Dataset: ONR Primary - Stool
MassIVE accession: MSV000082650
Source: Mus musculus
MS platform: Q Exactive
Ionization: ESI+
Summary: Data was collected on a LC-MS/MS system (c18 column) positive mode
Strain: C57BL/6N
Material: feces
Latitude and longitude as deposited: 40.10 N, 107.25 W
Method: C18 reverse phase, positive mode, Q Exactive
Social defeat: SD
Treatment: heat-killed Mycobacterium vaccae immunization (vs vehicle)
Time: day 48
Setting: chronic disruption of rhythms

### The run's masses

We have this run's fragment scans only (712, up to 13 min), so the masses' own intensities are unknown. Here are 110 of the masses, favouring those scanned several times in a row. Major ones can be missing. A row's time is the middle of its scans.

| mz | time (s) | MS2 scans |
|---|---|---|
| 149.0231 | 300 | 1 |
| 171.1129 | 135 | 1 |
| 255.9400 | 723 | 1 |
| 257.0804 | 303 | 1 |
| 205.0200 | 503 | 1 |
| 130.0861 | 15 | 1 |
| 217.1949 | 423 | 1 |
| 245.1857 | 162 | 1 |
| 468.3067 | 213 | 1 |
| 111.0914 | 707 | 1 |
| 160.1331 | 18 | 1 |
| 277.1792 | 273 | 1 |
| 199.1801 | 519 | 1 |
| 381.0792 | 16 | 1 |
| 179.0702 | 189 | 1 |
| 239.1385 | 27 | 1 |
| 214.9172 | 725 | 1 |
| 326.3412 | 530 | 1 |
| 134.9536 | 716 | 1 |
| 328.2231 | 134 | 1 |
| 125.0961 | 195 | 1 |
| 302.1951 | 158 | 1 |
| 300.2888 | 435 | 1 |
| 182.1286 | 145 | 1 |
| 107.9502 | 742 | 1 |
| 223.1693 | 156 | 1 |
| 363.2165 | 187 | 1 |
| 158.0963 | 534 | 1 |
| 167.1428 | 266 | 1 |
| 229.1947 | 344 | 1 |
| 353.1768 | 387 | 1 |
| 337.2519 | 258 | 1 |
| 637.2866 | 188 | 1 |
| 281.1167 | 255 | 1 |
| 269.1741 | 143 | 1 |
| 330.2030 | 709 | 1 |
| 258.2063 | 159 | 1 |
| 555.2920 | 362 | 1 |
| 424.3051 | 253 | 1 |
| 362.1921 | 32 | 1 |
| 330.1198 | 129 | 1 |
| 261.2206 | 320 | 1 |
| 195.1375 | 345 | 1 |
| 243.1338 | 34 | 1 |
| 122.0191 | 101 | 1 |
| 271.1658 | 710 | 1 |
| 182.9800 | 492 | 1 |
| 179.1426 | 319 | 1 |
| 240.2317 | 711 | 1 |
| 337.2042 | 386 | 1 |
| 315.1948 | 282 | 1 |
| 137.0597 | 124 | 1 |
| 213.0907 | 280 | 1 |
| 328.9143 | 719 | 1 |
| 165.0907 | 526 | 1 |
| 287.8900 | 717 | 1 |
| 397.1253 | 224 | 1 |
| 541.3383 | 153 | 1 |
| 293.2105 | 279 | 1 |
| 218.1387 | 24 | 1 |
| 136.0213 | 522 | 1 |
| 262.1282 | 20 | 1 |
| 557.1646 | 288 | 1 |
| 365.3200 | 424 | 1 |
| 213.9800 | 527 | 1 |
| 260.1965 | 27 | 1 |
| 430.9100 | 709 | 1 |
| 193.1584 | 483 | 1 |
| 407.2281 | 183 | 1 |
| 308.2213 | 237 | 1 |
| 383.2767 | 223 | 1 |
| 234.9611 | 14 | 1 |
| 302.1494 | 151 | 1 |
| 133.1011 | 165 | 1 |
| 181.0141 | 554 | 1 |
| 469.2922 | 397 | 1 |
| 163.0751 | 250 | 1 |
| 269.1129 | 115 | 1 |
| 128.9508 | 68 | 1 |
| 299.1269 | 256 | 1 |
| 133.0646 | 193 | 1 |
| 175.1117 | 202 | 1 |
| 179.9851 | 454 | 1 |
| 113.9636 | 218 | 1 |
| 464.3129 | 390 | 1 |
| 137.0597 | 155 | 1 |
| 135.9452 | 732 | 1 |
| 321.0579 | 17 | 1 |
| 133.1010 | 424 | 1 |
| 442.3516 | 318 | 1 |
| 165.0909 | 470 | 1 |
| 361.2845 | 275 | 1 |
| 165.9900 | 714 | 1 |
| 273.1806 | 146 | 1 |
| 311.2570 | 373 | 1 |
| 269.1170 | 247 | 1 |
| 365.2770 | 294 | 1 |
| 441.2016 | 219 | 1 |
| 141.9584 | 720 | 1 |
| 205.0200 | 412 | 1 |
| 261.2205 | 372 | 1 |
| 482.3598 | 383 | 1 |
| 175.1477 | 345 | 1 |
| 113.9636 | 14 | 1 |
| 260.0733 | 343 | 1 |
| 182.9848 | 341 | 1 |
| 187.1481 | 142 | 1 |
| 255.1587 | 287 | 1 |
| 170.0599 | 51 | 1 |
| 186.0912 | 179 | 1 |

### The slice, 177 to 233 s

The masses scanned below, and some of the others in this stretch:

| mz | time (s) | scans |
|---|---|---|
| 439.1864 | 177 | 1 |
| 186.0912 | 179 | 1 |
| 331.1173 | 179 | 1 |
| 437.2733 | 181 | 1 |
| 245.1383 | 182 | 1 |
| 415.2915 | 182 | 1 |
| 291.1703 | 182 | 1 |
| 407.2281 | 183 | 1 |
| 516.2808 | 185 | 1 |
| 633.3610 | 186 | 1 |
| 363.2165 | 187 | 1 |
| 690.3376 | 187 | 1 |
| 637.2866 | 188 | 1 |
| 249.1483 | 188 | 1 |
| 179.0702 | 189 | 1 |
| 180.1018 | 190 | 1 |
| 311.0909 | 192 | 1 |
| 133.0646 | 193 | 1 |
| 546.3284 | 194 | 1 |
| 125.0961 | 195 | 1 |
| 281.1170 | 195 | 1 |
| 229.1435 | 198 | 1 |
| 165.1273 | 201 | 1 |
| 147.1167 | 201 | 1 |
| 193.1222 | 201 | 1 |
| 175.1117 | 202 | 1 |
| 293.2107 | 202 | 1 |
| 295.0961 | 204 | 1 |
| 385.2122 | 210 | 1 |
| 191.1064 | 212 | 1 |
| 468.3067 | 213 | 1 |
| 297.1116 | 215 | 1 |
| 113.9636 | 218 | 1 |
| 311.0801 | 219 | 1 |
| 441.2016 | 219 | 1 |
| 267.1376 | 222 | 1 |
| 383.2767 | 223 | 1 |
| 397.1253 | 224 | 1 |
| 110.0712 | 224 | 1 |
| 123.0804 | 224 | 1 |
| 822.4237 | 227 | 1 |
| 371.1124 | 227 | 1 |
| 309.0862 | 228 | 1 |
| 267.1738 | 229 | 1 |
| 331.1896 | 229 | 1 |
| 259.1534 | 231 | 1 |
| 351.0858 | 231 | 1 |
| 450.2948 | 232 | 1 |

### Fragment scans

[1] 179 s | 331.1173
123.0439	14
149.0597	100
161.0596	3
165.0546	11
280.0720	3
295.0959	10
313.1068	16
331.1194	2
Ion C18H19O6+, likely [M+H]+ of C18H18O6; structure open.
Possible structures for C18H18O6 [M+H]+ (probability): 3,4-bis[(3,4-dihydroxyphenyl)methyl]oxolan-2-one, O=C1OCC(Cc2ccc(O)c(O)c2)C1Cc1ccc(O)c(O)c1 (13%) | O=C1OCC(Cc2cc(O)cc(O)c2)C1Cc1cc(O)cc(O)c1 (in silico) (6%) | other (81%)
Peak formulas, by exact mass: 123.0439 C7H7O2+ | 149.0597 C9H9O2+ | 165.0546 C9H9O3+ | 295.0959 C18H15O4+ (2 H2O lost) | 313.1068 C18H17O5+ (H2O lost) | 331.1194 C18H19O6+ (precursor)

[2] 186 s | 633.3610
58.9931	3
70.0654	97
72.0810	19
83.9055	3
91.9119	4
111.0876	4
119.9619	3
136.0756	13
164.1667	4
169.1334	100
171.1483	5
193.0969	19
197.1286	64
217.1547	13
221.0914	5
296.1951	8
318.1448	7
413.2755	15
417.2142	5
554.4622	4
Ion C31H49N6O8+, likely [M+H]+ of C31H48N6O8; structure open. Likely class: Polypeptides.
Possible structures for C31H48N6O8 [M+H]+ (probability): CC(C)C(NC(=O)C(NC(=O)C(NC(=O)C1CCCN1C(=O)C(Cc1ccc(O)cc1)NC(=O)CN)C(C)C)C(C)C)C(=O)O (in silico) (22%) | other (78%)
Peak formulas, by exact mass: 70.0654 C4H8N+ | 72.0810 C4H10N+ | 136.0756 C8H10NO+ | 169.1334 C9H17N2O+ | 171.1483 C9H19N2O+ | 193.0969 C10H13N2O2+ | 197.1286 C10H17N2O2+ | 217.1547 C10H21N2O3+ | 221.0914 C11H13N2O3+ | 318.1448 C16H20N3O4+ | 413.2755 C20H37N4O5+

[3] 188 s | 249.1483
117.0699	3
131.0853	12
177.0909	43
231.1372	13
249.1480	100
The ion is C15H21O3+.
Peak formulas, by exact mass: 117.0699 C9H9+ | 131.0853 C10H11+ | 177.0909 C11H13O2+ (C4H8O lost) | 231.1372 C15H19O2+ (H2O lost) | 249.1480 C15H21O3+ (precursor)

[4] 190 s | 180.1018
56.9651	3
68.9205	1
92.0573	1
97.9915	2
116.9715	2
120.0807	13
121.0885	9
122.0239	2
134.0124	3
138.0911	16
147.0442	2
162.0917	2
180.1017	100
The ion is C10H14NO2+.
Peak formulas, by exact mass: 120.0807 C8H10N+ (C2H4O2 lost) | 121.0885 C8H11N+• | 122.0239 C6H4NO2+ (C4H10 lost) | 138.0911 C8H12NO+ (C2H2O lost) | 162.0917 C10H12NO+ (H2O lost) | 180.1017 C10H14NO2+ (precursor)

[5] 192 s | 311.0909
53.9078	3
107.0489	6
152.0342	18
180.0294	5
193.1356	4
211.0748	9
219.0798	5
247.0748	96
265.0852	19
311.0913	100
The ion is C18H15O5+.
Peak formulas, by exact mass: 107.0489 C7H7O+ | 211.0748 C14H11O2+ | 219.0798 C16H11O+ (C2H4O4 lost) | 247.0748 C17H11O2+ (CH2O2 + H2O lost) | 265.0852 C17H13O3+ (CH2O2 lost) | 311.0913 C18H15O5+ (precursor)

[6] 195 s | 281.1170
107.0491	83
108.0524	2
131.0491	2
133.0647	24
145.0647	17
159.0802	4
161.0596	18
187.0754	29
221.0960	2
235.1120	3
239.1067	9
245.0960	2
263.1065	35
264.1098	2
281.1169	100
The ion is C18H17O3+.
Peak formulas, by exact mass: 107.0491 C7H7O+ | 133.0647 C9H9O+ | 145.0647 C10H9O+ | 159.0802 C11H11O+ | 161.0596 C10H9O2+ | 187.0754 C12H11O2+ (C6H6O lost) | 235.1120 C17H15O+ (CH2O2 lost) | 239.1067 C16H15O2+ (C2H2O lost) | 263.1065 C18H15O2+ (H2O lost) | 281.1169 C18H17O3+ (precursor)

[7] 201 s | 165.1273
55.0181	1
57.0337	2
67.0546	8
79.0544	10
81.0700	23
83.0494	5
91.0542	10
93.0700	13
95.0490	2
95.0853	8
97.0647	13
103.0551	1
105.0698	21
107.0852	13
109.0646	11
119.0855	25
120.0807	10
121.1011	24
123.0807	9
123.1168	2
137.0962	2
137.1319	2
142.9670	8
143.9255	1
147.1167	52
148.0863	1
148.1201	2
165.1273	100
Precursor ion composition C11H17O+; no structure assigned.
Peak formulas, by exact mass: 67.0546 C5H7+ (C6H10O lost) | 79.0544 C6H7+ (C5H10O lost) | 81.0700 C6H9+ (C5H8O lost) | 83.0494 C5H7O+ (C6H10 lost) | 91.0542 C7H7+ (C4H10O lost) | 93.0700 C7H9+ (C4H8O lost) | 95.0853 C7H11+ (C4H6O lost) | 97.0647 C6H9O+ (C5H8 lost) | 105.0698 C8H9+ (C3H8O lost) | 107.0852 C8H11+ (C3H6O lost) | 109.0646 C7H9O+ (C4H8 lost) | 119.0855 C9H11+ (C2H6O lost) | 121.1011 C9H13+ (C2H4O lost) | 123.0807 C8H11O+ (C3H6 lost) | 147.1167 C11H15+ (H2O lost) | 165.1273 C11H17O+ (precursor)

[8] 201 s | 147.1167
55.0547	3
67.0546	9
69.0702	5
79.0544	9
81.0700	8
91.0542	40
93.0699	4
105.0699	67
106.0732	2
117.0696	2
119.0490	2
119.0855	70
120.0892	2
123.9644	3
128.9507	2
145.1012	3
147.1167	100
The ion is C11H15+.
Peak formulas, by exact mass: 67.0546 C5H7+ (C6H8 lost) | 69.0702 C5H9+ (C6H6 lost) | 79.0544 C6H7+ (C5H8 lost) | 81.0700 C6H9+ (C5H6 lost) | 91.0542 C7H7+ (C4H8 lost) | 93.0699 C7H9+ (C4H6 lost) | 105.0699 C8H9+ (C3H6 lost) | 119.0855 C9H11+ (C2H4 lost) | 147.1167 C11H15+ (precursor)

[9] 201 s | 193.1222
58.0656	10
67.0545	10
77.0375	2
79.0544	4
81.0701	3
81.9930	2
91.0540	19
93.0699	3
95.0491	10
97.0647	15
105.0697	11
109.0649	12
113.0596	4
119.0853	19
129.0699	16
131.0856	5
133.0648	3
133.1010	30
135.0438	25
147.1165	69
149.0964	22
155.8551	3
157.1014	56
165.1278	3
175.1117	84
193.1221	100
The ion is C12H17O2+.
Peak formulas, by exact mass: 67.0545 C5H7+ | 79.0544 C6H7+ | 91.0540 C7H7+ | 95.0491 C6H7O+ (C6H10O lost) | 97.0647 C6H9O+ (C6H8O lost) | 105.0697 C8H9+ (C4H8O2 lost) | 109.0649 C7H9O+ (C5H8O lost) | 113.0596 C6H9O2+ (C6H8 lost) | 119.0853 C9H11+ (C3H6O2 lost) | 129.0699 C10H9+ | 131.0856 C10H11+ (C2H6O2 lost) | 133.1010 C10H13+ (C2H4O2 lost) | 135.0438 C8H7O2+ (C4H10 lost) | 147.1165 C11H15+ (CH2O2 lost) | 149.0964 C10H13O+ (C2H4O lost) | 157.1014 C12H13+ (2 H2O lost) | 175.1117 C12H15O+ (H2O lost) | 193.1221 C12H17O2+ (precursor)

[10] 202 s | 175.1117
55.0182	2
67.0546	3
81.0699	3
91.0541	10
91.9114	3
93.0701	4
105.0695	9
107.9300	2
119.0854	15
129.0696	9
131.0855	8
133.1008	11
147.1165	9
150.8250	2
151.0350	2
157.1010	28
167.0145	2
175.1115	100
The ion is C12H15O+.
Peak formulas, by exact mass: 55.0182 C3H3O+ | 67.0546 C5H7+ | 81.0699 C6H9+ (C6H6O lost) | 91.0541 C7H7+ (C5H8O lost) | 93.0701 C7H9+ (C5H6O lost) | 105.0695 C8H9+ (C4H6O lost) | 119.0854 C9H11+ (C3H4O lost) | 129.0696 C10H9+ (C2H6O lost) | 131.0855 C10H11+ (C2H4O lost) | 133.1008 C10H13+ (C2H2O lost) | 147.1165 C11H15+ (CO lost) | 157.1010 C12H13+ (H2O lost) | 175.1115 C12H15O+ (precursor)

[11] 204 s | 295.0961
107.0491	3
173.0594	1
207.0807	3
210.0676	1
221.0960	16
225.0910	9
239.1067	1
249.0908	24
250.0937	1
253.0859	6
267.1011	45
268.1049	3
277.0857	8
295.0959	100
The ion is C18H15O4+.
Peak formulas, by exact mass: 107.0491 C7H7O+ | 207.0807 C15H11O+ (C3H4O3 lost) | 221.0960 C16H13O+ (C2H2O3 lost) | 225.0910 C15H13O2+ (C3H2O2 lost) | 249.0908 C17H13O2+ (CH2O2 lost) | 253.0859 C16H13O3+ (C2H2O lost) | 267.1011 C17H15O3+ (CO lost) | 277.0857 C18H13O3+ (H2O lost) | 295.0959 C18H15O4+ (precursor)

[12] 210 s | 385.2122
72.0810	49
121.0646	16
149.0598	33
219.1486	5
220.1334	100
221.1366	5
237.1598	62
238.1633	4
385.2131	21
The ion is C22H29N2O4+.
Peak formulas, by exact mass: 72.0810 C4H10N+ | 121.0646 C8H9O+ | 149.0598 C9H9O2+ | 219.1486 C13H19N2O+ | 220.1334 C13H18NO2+ | 237.1598 C13H21N2O2+ | 385.2131 C22H29N2O4+ (precursor)

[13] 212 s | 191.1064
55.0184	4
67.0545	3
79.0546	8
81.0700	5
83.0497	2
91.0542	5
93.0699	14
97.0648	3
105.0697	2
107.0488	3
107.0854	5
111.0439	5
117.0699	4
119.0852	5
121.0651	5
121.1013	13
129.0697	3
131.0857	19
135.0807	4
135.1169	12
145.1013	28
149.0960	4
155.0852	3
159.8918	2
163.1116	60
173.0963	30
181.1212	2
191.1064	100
The ion is C12H15O2+.
Possible structures (probability): CCC=Cc1oc(O)c2c1CCC=C2 as [M+H]+ (9%) | O=C1CC2CCC(=O)C2CC=CCCO1 as [M+H-H2O]+ (5%) | O=C(O)CCCCCCC1=CC=CC1=O as [M+H-H2O]+ (in silico) (4%) | other (82%)
Peak formulas, by exact mass: 55.0184 C3H3O+ | 67.0545 C5H7+ | 79.0546 C6H7+ | 81.0700 C6H9+ | 91.0542 C7H7+ | 93.0699 C7H9+ (C5H6O2 lost) | 97.0648 C6H9O+ (C6H6O lost) | 105.0697 C8H9+ (C4H6O2 lost) | 107.0488 C7H7O+ (C5H8O lost) | 107.0854 C8H11+ (C4H4O2 lost) | 111.0439 C6H7O2+ (C6H8 lost) | 117.0699 C9H9+ (C3H6O2 lost) | 119.0852 C9H11+ (C3H4O2 lost) | 121.0651 C8H9O+ (C4H6O lost) | 121.1013 C9H13+ (C3H2O2 lost) | 129.0697 C10H9+ (C2H6O2 lost) | 131.0857 C10H11+ (C2H4O2 lost) | 135.0807 C9H11O+ (C3H4O lost) | 135.1169 C10H15+ (C2O2 lost) | 145.1013 C11H13+ (CH2O2 lost) | 149.0960 C10H13O+ (C2H2O lost) | 155.0852 C12H11+ (2 H2O lost) | 163.1116 C11H15O+ (CO lost) | 173.0963 C12H13O+ (H2O lost) | 191.1064 C12H15O2+ (precursor)

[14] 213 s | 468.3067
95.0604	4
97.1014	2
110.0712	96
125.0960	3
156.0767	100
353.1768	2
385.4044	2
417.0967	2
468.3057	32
The ion is C24H42N3O6+.
Peak formulas, by exact mass: 110.0712 C5H8N3+ | 156.0767 C6H10N3O2+ | 468.3057 C24H42N3O6+ (precursor)

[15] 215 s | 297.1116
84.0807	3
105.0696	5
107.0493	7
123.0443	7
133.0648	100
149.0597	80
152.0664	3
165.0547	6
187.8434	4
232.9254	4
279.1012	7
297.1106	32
The ion is C18H17O4+.
Peak formulas, by exact mass: 105.0696 C8H9+ | 107.0493 C7H7O+ | 123.0443 C7H7O2+ | 133.0648 C9H9O+ | 149.0597 C9H9O2+ | 165.0547 C9H9O3+ | 279.1012 C18H15O3+ (H2O lost) | 297.1106 C18H17O4+ (precursor)

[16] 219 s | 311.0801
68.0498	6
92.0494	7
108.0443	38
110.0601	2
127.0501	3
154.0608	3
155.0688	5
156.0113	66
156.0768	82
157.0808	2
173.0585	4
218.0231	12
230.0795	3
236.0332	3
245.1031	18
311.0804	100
[M+H]+ of Sulfadimethoxine (C12H14N4O4S); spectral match. COc1cc(NS(=O)(=O)c2ccc(N)cc2)nc(OC)n1.
Peak formulas, by exact mass: 92.0494 C6H6N+ from *c1ccc(N)cc1 | 108.0443 C6H6NO+ | 110.0601 C6H8NO+ | 127.0501 C5H7N2O2+ | 154.0608 C6H8N3O2+ from *Nc1cc(OC)nc(OC)n1 | 156.0113 C6H6NO2S+ from *S(=O)(=O)c1ccc(N)cc1 | 156.0768 C6H10N3O2+ from *Nc1cc(OC)nc(OC)n1 | 218.0231 C6H8N3O4S+ from *S(=O)(=O)Nc1cc(OC)nc(OC)n1 | 245.1031 C12H13N4O2+ (H2O2S lost) | 311.0804 C12H15N4O4S+ (precursor)

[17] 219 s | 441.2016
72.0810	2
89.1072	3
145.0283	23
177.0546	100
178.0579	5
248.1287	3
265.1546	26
Neutral formula C24H28N2O6 ([M+H]+); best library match Diferuloyl putrescine, SMILES COc1cc(C=CC(=O)NCCCCNC(=O)C=Cc2ccc(O)c(OC)c2)ccc1O. Regioisomers cannot be ruled out by MS2.
Peak formulas, by exact mass: 145.0283 C9H5O2+ | 177.0546 C10H9O3+ feruloyl acylium | 248.1287 C14H18NO3+ from *CCCCNC(=O)C=Cc1ccc(O)c(OC)c1 | 265.1546 C14H21N2O3+ from *NCCCCNC(=O)C=Cc1ccc(O)c(OC)c1

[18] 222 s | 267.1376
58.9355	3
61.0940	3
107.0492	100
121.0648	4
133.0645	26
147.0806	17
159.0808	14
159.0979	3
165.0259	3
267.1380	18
The ion is C18H19O2+.
Peak formulas, by exact mass: 107.0492 C7H7O+ | 121.0648 C8H9O+ | 133.0645 C9H9O+ | 147.0806 C10H11O+ | 159.0808 C11H11O+ | 267.1380 C18H19O2+ (precursor)

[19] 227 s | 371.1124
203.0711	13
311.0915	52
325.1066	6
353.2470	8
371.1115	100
Ion C20H19O7+, likely [M+H]+ of C20H18O7; structure open.
Peak formulas, by exact mass: 203.0711 C12H11O3+ | 311.0915 C18H15O5+ (C2H4O2 lost) | 325.1066 C19H17O5+ (CH2O2 lost) | 371.1115 C20H19O7+ (precursor)

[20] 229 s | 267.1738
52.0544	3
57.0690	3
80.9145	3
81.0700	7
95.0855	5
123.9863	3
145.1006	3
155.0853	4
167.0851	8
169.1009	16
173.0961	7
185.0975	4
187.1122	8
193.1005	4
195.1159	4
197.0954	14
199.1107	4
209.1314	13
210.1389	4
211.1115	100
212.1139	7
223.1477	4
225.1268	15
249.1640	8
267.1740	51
The ion is C19H23O+.
Peak formulas, by exact mass: 81.0700 C6H9+ | 95.0855 C7H11+ | 155.0853 C12H11+ | 167.0851 C13H11+ | 169.1009 C13H13+ (C6H10O lost) | 173.0961 C12H13O+ (C7H10 lost) | 187.1122 C13H15O+ (C6H8 lost) | 193.1005 C15H13+ (C4H10O lost) | 197.0954 C14H13O+ (C5H10 lost) | 209.1314 C16H17+ (C3H6O lost) | 211.1115 C15H15O+ (C4H8 lost) | 225.1268 C16H17O+ (C3H6 lost) | 249.1640 C19H21+ (H2O lost) | 267.1740 C19H23O+ (precursor)

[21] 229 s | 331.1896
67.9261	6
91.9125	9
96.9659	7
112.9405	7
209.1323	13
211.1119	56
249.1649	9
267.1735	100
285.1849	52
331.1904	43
Ion C20H27O4+, likely [M+H]+ of C20H26O4; structure open.
Possible structures for C20H26O4 [M+H]+ (probability): 15-Hydroxy-7-oxodehydroabietic acid, CC(C)(O)c1ccc2c(c1)C(=O)CC1C(C)(C(=O)O)CCCC21C (15%) | CC(C)c1ccc2c(c1)C(=O)CC1C(C)(C(=O)O)CCC(O)C21C (5%) | other (80%)
Peak formulas, by exact mass: 209.1323 C16H17+ | 211.1119 C15H15O+ | 267.1735 C19H23O+ (CH2O2 + H2O lost) | 285.1849 C19H25O2+ (CH2O2 lost) | 331.1904 C20H27O4+ (precursor)

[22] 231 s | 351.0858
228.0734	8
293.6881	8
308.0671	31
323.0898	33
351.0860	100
Best ion formula, uncertain: C20H15O6+.
Possible structures for C20H14O6 [M+H]+ (probability): COc1cccc2cc(-c3cc(=O)oc4c(C)c(O)ccc34)c(=O)oc12 (22%) | 2,6,7-trihydroxy-9-(4-methoxyphenyl)xanthen-3-one, COc1ccc(-c2c3cc(O)c(=O)cc-3oc3cc(O)c(O)cc23)cc1 (6%) | other (72%)
Peak formulas, by exact mass: 308.0671 C18H12O5+• | 323.0898 C19H15O5+ (CO lost) | 351.0860 C20H15O6+ (precursor)

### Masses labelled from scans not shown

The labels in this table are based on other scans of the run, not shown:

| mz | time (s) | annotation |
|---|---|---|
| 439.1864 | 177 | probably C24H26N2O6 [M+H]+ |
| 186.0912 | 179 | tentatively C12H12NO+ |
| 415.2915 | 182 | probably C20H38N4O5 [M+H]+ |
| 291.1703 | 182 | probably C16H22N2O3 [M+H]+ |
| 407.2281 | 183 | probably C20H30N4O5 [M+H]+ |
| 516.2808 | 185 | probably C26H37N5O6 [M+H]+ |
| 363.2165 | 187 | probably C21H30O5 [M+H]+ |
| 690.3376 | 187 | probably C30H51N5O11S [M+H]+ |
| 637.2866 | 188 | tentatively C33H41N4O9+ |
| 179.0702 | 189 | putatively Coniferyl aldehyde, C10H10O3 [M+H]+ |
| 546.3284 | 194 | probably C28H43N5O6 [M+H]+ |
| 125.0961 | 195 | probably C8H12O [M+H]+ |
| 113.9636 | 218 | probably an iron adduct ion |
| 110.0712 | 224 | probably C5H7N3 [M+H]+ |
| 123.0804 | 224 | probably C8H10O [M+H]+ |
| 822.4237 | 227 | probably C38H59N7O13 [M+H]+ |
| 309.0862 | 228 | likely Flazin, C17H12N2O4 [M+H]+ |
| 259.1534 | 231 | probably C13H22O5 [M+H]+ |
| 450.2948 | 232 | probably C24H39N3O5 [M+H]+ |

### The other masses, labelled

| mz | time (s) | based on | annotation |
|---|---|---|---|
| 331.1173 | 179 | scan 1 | probably C18H18O6 [M+H]+ |
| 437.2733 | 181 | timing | probably [M+Na]+ of the molecule that gives 415.2915 (C20H38N4O5) |
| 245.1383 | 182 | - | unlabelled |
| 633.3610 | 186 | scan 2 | probably C31H48N6O8 [M+H]+ |
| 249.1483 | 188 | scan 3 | C15H21O3+ |
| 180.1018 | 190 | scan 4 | C10H14NO2+ |
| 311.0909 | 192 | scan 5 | C18H15O5+ |
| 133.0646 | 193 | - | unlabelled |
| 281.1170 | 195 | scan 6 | C18H17O3+ |
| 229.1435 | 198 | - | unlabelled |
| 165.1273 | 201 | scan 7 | C11H17O+ |
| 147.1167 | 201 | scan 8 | C11H15+ |
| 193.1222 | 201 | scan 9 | C12H17O2+ |
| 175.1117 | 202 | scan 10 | C12H15O+ |
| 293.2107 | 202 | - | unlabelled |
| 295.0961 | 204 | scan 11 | C18H15O4+ |
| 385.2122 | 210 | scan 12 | C22H29N2O4+ |
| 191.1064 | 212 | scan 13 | C12H15O2+ |
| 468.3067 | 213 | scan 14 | C24H42N3O6+ |
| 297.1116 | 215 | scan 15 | C18H17O4+ |
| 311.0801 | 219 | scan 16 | putatively Sulfadimethoxine, C12H14N4O4S [M+H]+, often an added standard |
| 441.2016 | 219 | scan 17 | putatively Diferuloyl putrescine, C24H28N2O6 [M+H]+ |
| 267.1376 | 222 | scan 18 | C18H19O2+ |
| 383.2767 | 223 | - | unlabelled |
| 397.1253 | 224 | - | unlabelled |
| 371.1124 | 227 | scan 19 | probably C20H18O7 [M+H]+ |
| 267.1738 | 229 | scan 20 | C19H23O+ |
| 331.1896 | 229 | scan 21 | probably C20H26O4 [M+H]+ |
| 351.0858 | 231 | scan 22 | tentatively C20H15O6+ |

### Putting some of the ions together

- At 182 s, 2 masses probably come from one molecule, C20H38N4O5: 415.2915 [M+H]+ and 437.2733 [M+Na]+.